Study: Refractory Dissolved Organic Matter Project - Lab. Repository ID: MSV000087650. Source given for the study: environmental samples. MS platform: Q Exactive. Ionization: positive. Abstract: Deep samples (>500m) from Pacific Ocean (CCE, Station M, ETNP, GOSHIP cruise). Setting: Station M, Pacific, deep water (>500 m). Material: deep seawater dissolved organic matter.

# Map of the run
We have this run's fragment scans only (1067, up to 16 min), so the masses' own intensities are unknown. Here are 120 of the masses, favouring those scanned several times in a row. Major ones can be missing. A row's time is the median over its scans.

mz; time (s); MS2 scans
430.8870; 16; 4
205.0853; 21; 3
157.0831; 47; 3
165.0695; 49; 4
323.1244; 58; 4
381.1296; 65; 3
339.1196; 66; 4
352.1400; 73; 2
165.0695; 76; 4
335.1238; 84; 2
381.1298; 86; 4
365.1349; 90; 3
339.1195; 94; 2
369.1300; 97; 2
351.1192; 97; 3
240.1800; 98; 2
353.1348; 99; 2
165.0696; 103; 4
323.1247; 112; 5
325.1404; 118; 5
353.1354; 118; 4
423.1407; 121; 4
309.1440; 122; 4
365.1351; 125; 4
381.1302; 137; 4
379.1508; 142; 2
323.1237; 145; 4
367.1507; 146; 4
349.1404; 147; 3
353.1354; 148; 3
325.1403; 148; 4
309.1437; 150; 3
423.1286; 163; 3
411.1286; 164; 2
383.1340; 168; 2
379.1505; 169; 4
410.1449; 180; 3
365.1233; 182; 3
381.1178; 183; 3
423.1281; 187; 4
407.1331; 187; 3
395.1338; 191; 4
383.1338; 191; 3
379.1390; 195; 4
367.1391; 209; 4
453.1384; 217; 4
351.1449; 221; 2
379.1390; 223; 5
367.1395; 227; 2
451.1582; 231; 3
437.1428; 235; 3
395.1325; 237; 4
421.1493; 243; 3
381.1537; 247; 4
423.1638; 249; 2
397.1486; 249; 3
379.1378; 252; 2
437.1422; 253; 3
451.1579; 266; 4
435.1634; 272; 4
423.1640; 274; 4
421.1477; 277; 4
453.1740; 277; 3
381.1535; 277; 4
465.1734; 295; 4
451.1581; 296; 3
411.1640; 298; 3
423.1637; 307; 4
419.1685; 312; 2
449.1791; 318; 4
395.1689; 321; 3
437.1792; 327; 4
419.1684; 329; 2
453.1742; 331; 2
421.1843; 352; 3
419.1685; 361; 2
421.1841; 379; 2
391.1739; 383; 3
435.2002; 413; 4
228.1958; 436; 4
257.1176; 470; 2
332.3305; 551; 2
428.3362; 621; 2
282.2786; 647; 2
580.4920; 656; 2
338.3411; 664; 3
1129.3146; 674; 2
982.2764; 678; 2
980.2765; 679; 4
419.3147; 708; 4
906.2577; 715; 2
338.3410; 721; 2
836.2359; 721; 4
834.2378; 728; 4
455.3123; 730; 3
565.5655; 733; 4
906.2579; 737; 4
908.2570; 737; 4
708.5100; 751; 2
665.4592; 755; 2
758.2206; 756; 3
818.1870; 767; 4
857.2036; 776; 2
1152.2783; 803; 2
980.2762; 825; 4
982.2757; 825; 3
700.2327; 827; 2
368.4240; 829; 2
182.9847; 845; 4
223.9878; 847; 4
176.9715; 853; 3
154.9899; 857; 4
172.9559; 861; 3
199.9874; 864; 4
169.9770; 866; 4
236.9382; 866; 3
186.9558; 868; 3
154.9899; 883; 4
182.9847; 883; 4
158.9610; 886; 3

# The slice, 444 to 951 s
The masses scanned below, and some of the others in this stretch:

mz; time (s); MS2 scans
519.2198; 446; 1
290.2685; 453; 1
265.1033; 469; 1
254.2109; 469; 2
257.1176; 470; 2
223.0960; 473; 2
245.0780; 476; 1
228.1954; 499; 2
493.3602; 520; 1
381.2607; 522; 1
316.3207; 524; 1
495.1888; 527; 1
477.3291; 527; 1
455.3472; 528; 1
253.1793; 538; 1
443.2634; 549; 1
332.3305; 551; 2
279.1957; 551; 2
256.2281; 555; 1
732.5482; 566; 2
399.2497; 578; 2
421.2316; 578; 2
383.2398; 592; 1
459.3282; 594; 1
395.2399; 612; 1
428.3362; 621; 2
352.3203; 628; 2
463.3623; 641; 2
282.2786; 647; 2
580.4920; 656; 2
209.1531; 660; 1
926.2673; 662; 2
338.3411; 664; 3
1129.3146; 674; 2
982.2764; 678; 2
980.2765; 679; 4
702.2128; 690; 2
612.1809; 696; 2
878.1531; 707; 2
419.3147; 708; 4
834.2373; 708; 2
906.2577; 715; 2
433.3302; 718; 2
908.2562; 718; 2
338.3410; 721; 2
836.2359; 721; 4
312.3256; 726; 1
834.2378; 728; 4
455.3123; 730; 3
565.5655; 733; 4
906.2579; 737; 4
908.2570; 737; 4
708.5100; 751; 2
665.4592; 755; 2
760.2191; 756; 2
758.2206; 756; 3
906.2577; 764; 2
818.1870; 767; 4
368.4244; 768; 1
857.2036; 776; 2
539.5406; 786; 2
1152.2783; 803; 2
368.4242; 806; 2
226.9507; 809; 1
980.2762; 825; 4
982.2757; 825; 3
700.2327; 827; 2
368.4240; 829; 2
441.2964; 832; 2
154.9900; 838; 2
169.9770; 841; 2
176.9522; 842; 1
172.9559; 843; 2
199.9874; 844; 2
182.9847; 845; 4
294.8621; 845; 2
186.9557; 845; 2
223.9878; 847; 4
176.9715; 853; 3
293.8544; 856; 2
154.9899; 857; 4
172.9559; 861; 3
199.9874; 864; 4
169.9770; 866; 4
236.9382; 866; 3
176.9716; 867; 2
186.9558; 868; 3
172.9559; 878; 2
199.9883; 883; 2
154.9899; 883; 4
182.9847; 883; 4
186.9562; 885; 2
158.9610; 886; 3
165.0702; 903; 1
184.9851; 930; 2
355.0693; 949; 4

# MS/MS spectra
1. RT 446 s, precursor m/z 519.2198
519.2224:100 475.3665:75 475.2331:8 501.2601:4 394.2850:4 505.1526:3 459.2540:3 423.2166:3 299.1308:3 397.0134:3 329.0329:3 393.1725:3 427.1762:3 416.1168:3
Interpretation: Ion formula probably C27H35O10+. This scan alone may not settle the call.

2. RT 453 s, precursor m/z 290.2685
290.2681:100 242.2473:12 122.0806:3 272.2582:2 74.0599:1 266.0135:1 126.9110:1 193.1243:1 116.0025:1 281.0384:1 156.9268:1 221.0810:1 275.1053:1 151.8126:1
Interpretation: Ion C16H36NO3+, likely [M+H]+ of C16H35NO3; structure open. Likely class: Organonitrogen compounds. This scan alone may not settle the call.
Peaks: 290.2681: precursor; 242.2473: C15H32NO+ loss of CH4O2; 122.0806: C4H12NO3+ loss of C12H24; 74.0599: C3H8NO+
Possible structures for C16H35NO3 [M+H]+ (probability): N,N-bis(2-hydroxyethyl)dodecan-1-amine oxide, CCCCCCCCCCCC[N+]([O-])(CCO)CCO, p=42%; other, p=58%

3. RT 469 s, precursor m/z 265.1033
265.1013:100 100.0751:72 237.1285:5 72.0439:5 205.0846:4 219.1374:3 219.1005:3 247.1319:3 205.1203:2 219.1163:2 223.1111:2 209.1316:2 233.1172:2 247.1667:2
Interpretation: Fragments with one fitting formula: 100.0751 C5H10NO+, 72.0439 C3H6NO+. No formula scored well. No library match.

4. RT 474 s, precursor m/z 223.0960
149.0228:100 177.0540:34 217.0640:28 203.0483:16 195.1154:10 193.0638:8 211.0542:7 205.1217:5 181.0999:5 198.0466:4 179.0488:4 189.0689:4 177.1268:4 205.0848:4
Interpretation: [M+H]+ of C12H14O4; best candidate, uncertain: Diethyl phthalate, CCOC(=O)c1ccccc1C(=O)OCC.
Peaks: 177.0540: C10H9O3+ loss of C2H6O; 149.0228: C8H5O3+ loss of C4H10O
Possible structures for C12H14O4 [M+H]+ (probability): Diethyl phthalate, CCOC(=O)c1ccccc1C(=O)OCC, p=63%; other, p=37%

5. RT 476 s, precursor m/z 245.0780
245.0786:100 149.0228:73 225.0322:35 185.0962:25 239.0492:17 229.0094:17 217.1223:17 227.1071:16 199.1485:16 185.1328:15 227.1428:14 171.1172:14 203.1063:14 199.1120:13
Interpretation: Comes out with scan 4, and the two masses fit one molecule, C12H14O4, as [M+H]+ there and [M+Na]+ here. The ion is then C12H14NaO4+.

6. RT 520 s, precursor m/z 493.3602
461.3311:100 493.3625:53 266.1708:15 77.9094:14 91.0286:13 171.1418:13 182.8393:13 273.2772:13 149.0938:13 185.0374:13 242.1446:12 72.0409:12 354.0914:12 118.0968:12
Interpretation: Fragments with one fitting formula: 118.0968 C4H12N3O+, 91.0286 C5H3N2+. No formula scored well. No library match.

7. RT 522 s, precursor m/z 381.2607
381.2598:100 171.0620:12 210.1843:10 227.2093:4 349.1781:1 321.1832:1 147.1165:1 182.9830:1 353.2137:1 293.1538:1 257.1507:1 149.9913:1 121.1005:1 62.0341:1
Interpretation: Fragments with one fitting formula: 147.1165 C11H15+, 121.1005 C9H13+. No formula scored well. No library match.

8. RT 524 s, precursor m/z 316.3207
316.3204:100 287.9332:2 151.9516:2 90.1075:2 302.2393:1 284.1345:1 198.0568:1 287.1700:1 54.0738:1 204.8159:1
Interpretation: Ion formula probably C19H42NO2+. This scan alone may not settle the call.

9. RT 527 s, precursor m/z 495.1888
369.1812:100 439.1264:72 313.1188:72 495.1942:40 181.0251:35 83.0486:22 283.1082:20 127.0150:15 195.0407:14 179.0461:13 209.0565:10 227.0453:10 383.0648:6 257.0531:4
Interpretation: Losses from the precursor: C4H8 to 439.1264. Fragments with one fitting formula: 83.0486 C5H7O+. No formula scored well. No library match.

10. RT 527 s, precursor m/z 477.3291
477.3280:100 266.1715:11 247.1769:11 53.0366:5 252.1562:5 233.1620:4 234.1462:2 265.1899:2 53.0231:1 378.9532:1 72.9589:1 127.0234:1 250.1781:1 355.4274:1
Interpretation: Ion formula probably C25H46N2NaO5+.
Peaks: 477.3280: precursor; 266.1715: C13H25NNaO3+; 265.1899: C15H25N2O2+; 252.1562: C12H23NNaO3+; 250.1781: C15H24NO2+; 247.1769: C13H24N2NaO+; 234.1462: C12H21NNaO2+; 233.1620: C12H22N2NaO+

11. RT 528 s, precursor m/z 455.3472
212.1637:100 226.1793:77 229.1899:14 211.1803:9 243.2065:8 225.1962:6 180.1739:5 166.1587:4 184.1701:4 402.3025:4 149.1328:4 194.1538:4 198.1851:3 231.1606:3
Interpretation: Ion C25H47N2O5+, likely [M+H]+ of C25H46N2O5; structure open.
Peaks: 243.2065: C13H27N2O2+; 229.1899: C12H25N2O2+; 226.1793: C13H24NO2+; 212.1637: C12H22NO2+; 211.1803: C12H23N2O+; 180.1739: C12H22N+; 166.1587: C11H20N+

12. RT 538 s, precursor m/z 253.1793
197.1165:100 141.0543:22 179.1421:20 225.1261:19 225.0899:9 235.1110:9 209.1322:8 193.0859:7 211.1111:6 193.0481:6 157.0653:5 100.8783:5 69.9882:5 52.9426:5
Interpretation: Ion C15H25O3+, likely [M+H]+ of C15H24O3; structure open.
Peaks: 197.1165: C11H17O3+ loss of C4H8; 179.1421: C12H19O+ loss of C3H6O2; 141.0543: C7H9O3+ loss of C8H16

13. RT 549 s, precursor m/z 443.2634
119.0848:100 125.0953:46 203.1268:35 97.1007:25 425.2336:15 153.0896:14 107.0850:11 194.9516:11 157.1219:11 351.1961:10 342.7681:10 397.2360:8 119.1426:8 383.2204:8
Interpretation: Composition C23H39O8+; not identified further. This scan alone may not settle the call.
Peaks: 203.1268: C10H19O4+; 157.1219: C9H17O2+; 153.0896: C9H13O2+; 125.0953: C8H13O+; 119.0848: C9H11+; 107.0850: C8H11+; 97.1007: C7H13+

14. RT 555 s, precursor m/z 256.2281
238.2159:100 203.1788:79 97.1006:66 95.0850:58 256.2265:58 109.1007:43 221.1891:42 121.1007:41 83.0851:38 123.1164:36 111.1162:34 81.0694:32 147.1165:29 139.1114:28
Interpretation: Losses from the precursor: H2O to 238.2159. Fragments with one fitting formula: 139.1114 C9H15O+, 123.1164 C9H15+, 111.1162 C8H15+, 109.1007 C8H13+, 97.1006 C7H13+, 95.0850 C7H11+, 83.0851 C6H11+, 81.0694 C6H9+. No formula scored well. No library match.

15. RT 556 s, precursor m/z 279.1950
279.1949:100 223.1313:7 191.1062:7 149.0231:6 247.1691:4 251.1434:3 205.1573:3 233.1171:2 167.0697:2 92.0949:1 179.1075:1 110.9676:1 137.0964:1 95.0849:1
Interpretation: Ion C17H27O3+, likely [M+H]+ of C17H26O3; structure open.

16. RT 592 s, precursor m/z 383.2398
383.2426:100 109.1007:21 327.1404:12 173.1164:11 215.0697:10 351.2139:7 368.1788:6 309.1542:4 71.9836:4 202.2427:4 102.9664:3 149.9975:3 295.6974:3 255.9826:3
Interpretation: Losses from the precursor: CH4O to 351.2139. Fragments with one fitting formula: 173.1164 C9H17O3+, 109.1007 C8H13+. No formula scored well. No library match.

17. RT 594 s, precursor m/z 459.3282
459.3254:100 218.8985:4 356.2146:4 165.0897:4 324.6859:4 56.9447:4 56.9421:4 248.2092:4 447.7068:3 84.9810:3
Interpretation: Composition C23H48NaO7+; not identified further. Another ion of the same compound would help confirm this.

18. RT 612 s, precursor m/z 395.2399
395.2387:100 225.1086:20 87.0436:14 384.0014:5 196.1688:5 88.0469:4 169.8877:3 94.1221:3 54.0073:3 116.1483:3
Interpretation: Composition C20H36NaO6+; not identified further. This scan alone may not settle the call.
Peaks: 395.2387: precursor; 225.1086: C10H18NaO4+ loss of C10H18O2; 87.0436: C4H7O2+

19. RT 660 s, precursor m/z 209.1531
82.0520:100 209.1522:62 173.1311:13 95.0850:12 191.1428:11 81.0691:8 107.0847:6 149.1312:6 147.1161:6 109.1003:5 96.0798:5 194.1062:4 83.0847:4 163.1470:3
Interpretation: Composition C13H21O2+; not identified further.

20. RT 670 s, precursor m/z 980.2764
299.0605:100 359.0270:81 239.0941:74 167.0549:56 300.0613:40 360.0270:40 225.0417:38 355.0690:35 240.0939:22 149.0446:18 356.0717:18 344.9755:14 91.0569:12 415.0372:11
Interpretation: Reads as siloxane background ion.

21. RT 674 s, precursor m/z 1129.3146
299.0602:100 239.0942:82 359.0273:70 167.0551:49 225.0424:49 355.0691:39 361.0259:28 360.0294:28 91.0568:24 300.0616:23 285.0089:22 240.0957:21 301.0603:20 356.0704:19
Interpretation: Fragments with one fitting formula: 167.0551 C6H7N4O2+. No formula scored well. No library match.

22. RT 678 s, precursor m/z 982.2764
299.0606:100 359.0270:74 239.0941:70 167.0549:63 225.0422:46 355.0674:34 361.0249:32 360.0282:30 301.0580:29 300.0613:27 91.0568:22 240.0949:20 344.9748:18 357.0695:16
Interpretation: Reads as siloxane background ion.

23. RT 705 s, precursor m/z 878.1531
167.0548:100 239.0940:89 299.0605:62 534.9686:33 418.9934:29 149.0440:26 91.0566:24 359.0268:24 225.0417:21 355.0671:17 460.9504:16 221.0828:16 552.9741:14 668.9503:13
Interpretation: Reads as siloxane background ion.

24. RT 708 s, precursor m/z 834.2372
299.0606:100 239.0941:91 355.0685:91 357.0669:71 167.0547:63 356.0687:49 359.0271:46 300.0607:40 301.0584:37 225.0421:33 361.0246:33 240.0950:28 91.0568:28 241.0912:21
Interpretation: No formula scored well. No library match.

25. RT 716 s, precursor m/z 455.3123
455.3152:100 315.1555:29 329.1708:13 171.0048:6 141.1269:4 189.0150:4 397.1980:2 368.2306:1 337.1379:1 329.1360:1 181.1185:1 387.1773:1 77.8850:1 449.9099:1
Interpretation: Fragments with one fitting formula: 141.1269 C9H17O+. Candidate ion formulas, none certain: C22H48O7P+ 0.45. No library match.

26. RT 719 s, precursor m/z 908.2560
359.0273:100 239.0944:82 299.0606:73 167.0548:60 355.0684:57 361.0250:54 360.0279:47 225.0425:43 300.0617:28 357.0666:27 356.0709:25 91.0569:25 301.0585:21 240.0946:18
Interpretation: Reads as siloxane background ion.

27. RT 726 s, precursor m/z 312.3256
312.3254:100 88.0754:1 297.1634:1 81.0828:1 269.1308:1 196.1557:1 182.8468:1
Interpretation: Ion formula probably C20H42NO+.

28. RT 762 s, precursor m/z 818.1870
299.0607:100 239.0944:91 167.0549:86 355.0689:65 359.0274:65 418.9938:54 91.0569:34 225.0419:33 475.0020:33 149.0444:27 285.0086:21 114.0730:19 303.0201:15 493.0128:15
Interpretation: Reads as siloxane background ion.

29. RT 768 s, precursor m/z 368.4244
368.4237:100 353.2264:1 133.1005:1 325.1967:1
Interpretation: Ion formula probably C25H54N+.

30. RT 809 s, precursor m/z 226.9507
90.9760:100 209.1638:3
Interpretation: Reads as salt cluster ion.

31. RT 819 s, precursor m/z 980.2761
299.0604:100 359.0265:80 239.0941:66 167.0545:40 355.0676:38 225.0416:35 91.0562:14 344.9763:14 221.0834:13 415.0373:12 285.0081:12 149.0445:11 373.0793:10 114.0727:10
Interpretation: Reads as siloxane background ion.

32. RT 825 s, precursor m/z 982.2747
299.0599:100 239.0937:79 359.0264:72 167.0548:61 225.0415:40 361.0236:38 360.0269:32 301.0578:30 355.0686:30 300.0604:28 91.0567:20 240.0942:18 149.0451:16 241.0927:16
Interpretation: Reads as siloxane background ion.

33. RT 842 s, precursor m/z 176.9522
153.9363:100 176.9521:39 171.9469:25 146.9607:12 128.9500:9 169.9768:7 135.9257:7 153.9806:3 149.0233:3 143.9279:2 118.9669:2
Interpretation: Reads as inorganic or metal-containing ion.

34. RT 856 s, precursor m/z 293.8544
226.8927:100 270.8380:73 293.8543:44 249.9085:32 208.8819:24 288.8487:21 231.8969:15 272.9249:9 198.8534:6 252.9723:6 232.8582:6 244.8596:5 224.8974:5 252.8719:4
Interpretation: Reads as inorganic or metal-containing ion.

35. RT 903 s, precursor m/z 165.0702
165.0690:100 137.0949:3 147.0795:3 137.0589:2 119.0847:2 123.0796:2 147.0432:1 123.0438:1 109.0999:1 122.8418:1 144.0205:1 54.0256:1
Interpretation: No formula scored well. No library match.

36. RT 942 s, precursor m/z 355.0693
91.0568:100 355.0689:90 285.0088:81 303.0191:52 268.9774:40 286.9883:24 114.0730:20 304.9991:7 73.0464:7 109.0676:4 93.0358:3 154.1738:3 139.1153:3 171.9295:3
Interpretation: Reads as siloxane background ion. This scan alone may not settle the call.

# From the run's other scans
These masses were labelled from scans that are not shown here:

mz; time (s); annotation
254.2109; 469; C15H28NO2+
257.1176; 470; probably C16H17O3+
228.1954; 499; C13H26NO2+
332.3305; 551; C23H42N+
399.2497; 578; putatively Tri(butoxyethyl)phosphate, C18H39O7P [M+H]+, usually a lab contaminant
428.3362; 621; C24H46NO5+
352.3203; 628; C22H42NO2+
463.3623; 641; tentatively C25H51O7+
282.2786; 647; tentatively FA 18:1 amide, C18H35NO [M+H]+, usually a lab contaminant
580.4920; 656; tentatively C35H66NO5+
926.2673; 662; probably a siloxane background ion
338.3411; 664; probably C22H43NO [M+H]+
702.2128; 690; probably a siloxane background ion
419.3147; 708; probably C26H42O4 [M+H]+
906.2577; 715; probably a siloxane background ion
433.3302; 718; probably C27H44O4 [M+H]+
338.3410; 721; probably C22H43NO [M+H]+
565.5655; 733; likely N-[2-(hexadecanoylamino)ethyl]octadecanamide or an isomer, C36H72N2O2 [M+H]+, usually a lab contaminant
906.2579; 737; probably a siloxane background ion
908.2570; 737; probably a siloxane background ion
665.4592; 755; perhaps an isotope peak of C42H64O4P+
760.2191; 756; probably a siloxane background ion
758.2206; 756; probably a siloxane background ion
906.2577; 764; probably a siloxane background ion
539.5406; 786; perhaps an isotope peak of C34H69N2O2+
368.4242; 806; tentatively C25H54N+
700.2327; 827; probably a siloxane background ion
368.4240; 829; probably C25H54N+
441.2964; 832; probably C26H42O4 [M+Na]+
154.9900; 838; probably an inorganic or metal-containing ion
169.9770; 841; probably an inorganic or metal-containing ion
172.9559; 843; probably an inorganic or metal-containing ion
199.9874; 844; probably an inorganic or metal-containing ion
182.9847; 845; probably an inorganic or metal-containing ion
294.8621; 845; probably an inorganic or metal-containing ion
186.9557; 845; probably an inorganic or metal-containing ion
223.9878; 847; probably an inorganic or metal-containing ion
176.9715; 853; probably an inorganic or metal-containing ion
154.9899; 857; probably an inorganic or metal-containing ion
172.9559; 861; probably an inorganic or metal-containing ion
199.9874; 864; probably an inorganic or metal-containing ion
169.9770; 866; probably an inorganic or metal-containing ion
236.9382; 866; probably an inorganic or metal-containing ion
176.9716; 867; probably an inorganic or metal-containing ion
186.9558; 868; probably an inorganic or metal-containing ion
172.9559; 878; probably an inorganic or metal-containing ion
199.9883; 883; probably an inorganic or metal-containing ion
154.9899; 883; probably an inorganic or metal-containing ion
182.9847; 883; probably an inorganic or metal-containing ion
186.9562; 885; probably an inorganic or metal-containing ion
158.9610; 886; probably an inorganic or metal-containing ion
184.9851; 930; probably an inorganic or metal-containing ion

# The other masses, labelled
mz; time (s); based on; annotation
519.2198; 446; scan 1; tentatively C27H35O10+
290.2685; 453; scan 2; probably C16H35NO3 [M+H]+
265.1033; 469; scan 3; unassigned
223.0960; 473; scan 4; tentatively Diethyl phthalate, C12H14O4 [M+H]+, usually a lab contaminant
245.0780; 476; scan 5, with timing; probably [M+Na]+ of the molecule that gives 223.0960 (tentatively Diethyl phthalate), usually a lab contaminant
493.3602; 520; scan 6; unassigned
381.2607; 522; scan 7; unassigned
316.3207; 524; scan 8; tentatively C19H42NO2+
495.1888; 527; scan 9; unassigned
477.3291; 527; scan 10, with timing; probably [M+Na]+ of the molecule that gives 455.3472 (C25H46N2O5)
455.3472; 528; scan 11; probably C25H46N2O5 [M+H]+
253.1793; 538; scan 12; probably C15H24O3 [M+H]+
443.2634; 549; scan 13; probably C23H39O8+
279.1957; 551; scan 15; probably C17H26O3 [M+H]+
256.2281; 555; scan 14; unassigned
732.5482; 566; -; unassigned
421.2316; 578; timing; probably [M+Na]+ of the molecule that gives 399.2497 (putatively Tri(butoxyethyl)phosphate), usually a lab contaminant
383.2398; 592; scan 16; unassigned
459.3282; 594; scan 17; probably C23H48NaO7+
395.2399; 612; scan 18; probably C20H36NaO6+
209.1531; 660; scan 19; probably C13H21O2+
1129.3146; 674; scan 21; unassigned
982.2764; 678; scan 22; probably a siloxane background ion
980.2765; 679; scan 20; probably a siloxane background ion
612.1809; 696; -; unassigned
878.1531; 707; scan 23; probably a siloxane background ion
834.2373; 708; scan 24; unassigned
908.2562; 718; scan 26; probably a siloxane background ion
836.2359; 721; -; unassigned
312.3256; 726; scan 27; tentatively C20H42NO+
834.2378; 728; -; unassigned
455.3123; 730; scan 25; unassigned
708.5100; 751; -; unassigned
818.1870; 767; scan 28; probably a siloxane background ion
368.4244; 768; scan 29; tentatively C25H54N+
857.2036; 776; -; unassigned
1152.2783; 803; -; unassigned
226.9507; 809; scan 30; probably a salt cluster ion
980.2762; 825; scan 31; probably a siloxane background ion
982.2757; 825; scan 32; probably a siloxane background ion
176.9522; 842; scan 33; probably an inorganic or metal-containing ion
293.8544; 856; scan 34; probably an inorganic or metal-containing ion
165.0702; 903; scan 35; unassigned
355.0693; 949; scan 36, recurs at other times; probably a siloxane background ion (perhaps background, or a peak's tail)

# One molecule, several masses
- At 473 s, 2 masses probably come from one molecule, tentatively Diethyl phthalate (C12H14O4), usually a lab contaminant: 223.0960 [M+H]+ and 245.0780 [M+Na]+.
- At 528 s, 2 masses probably come from one molecule, C25H46N2O5: 455.3472 [M+H]+ and 477.3291 [M+Na]+.
- At 578 s, 2 masses probably come from one molecule, putatively Tri(butoxyethyl)phosphate (C18H39O7P), usually a lab contaminant: 399.2497 [M+H]+ and 421.2316 [M+Na]+.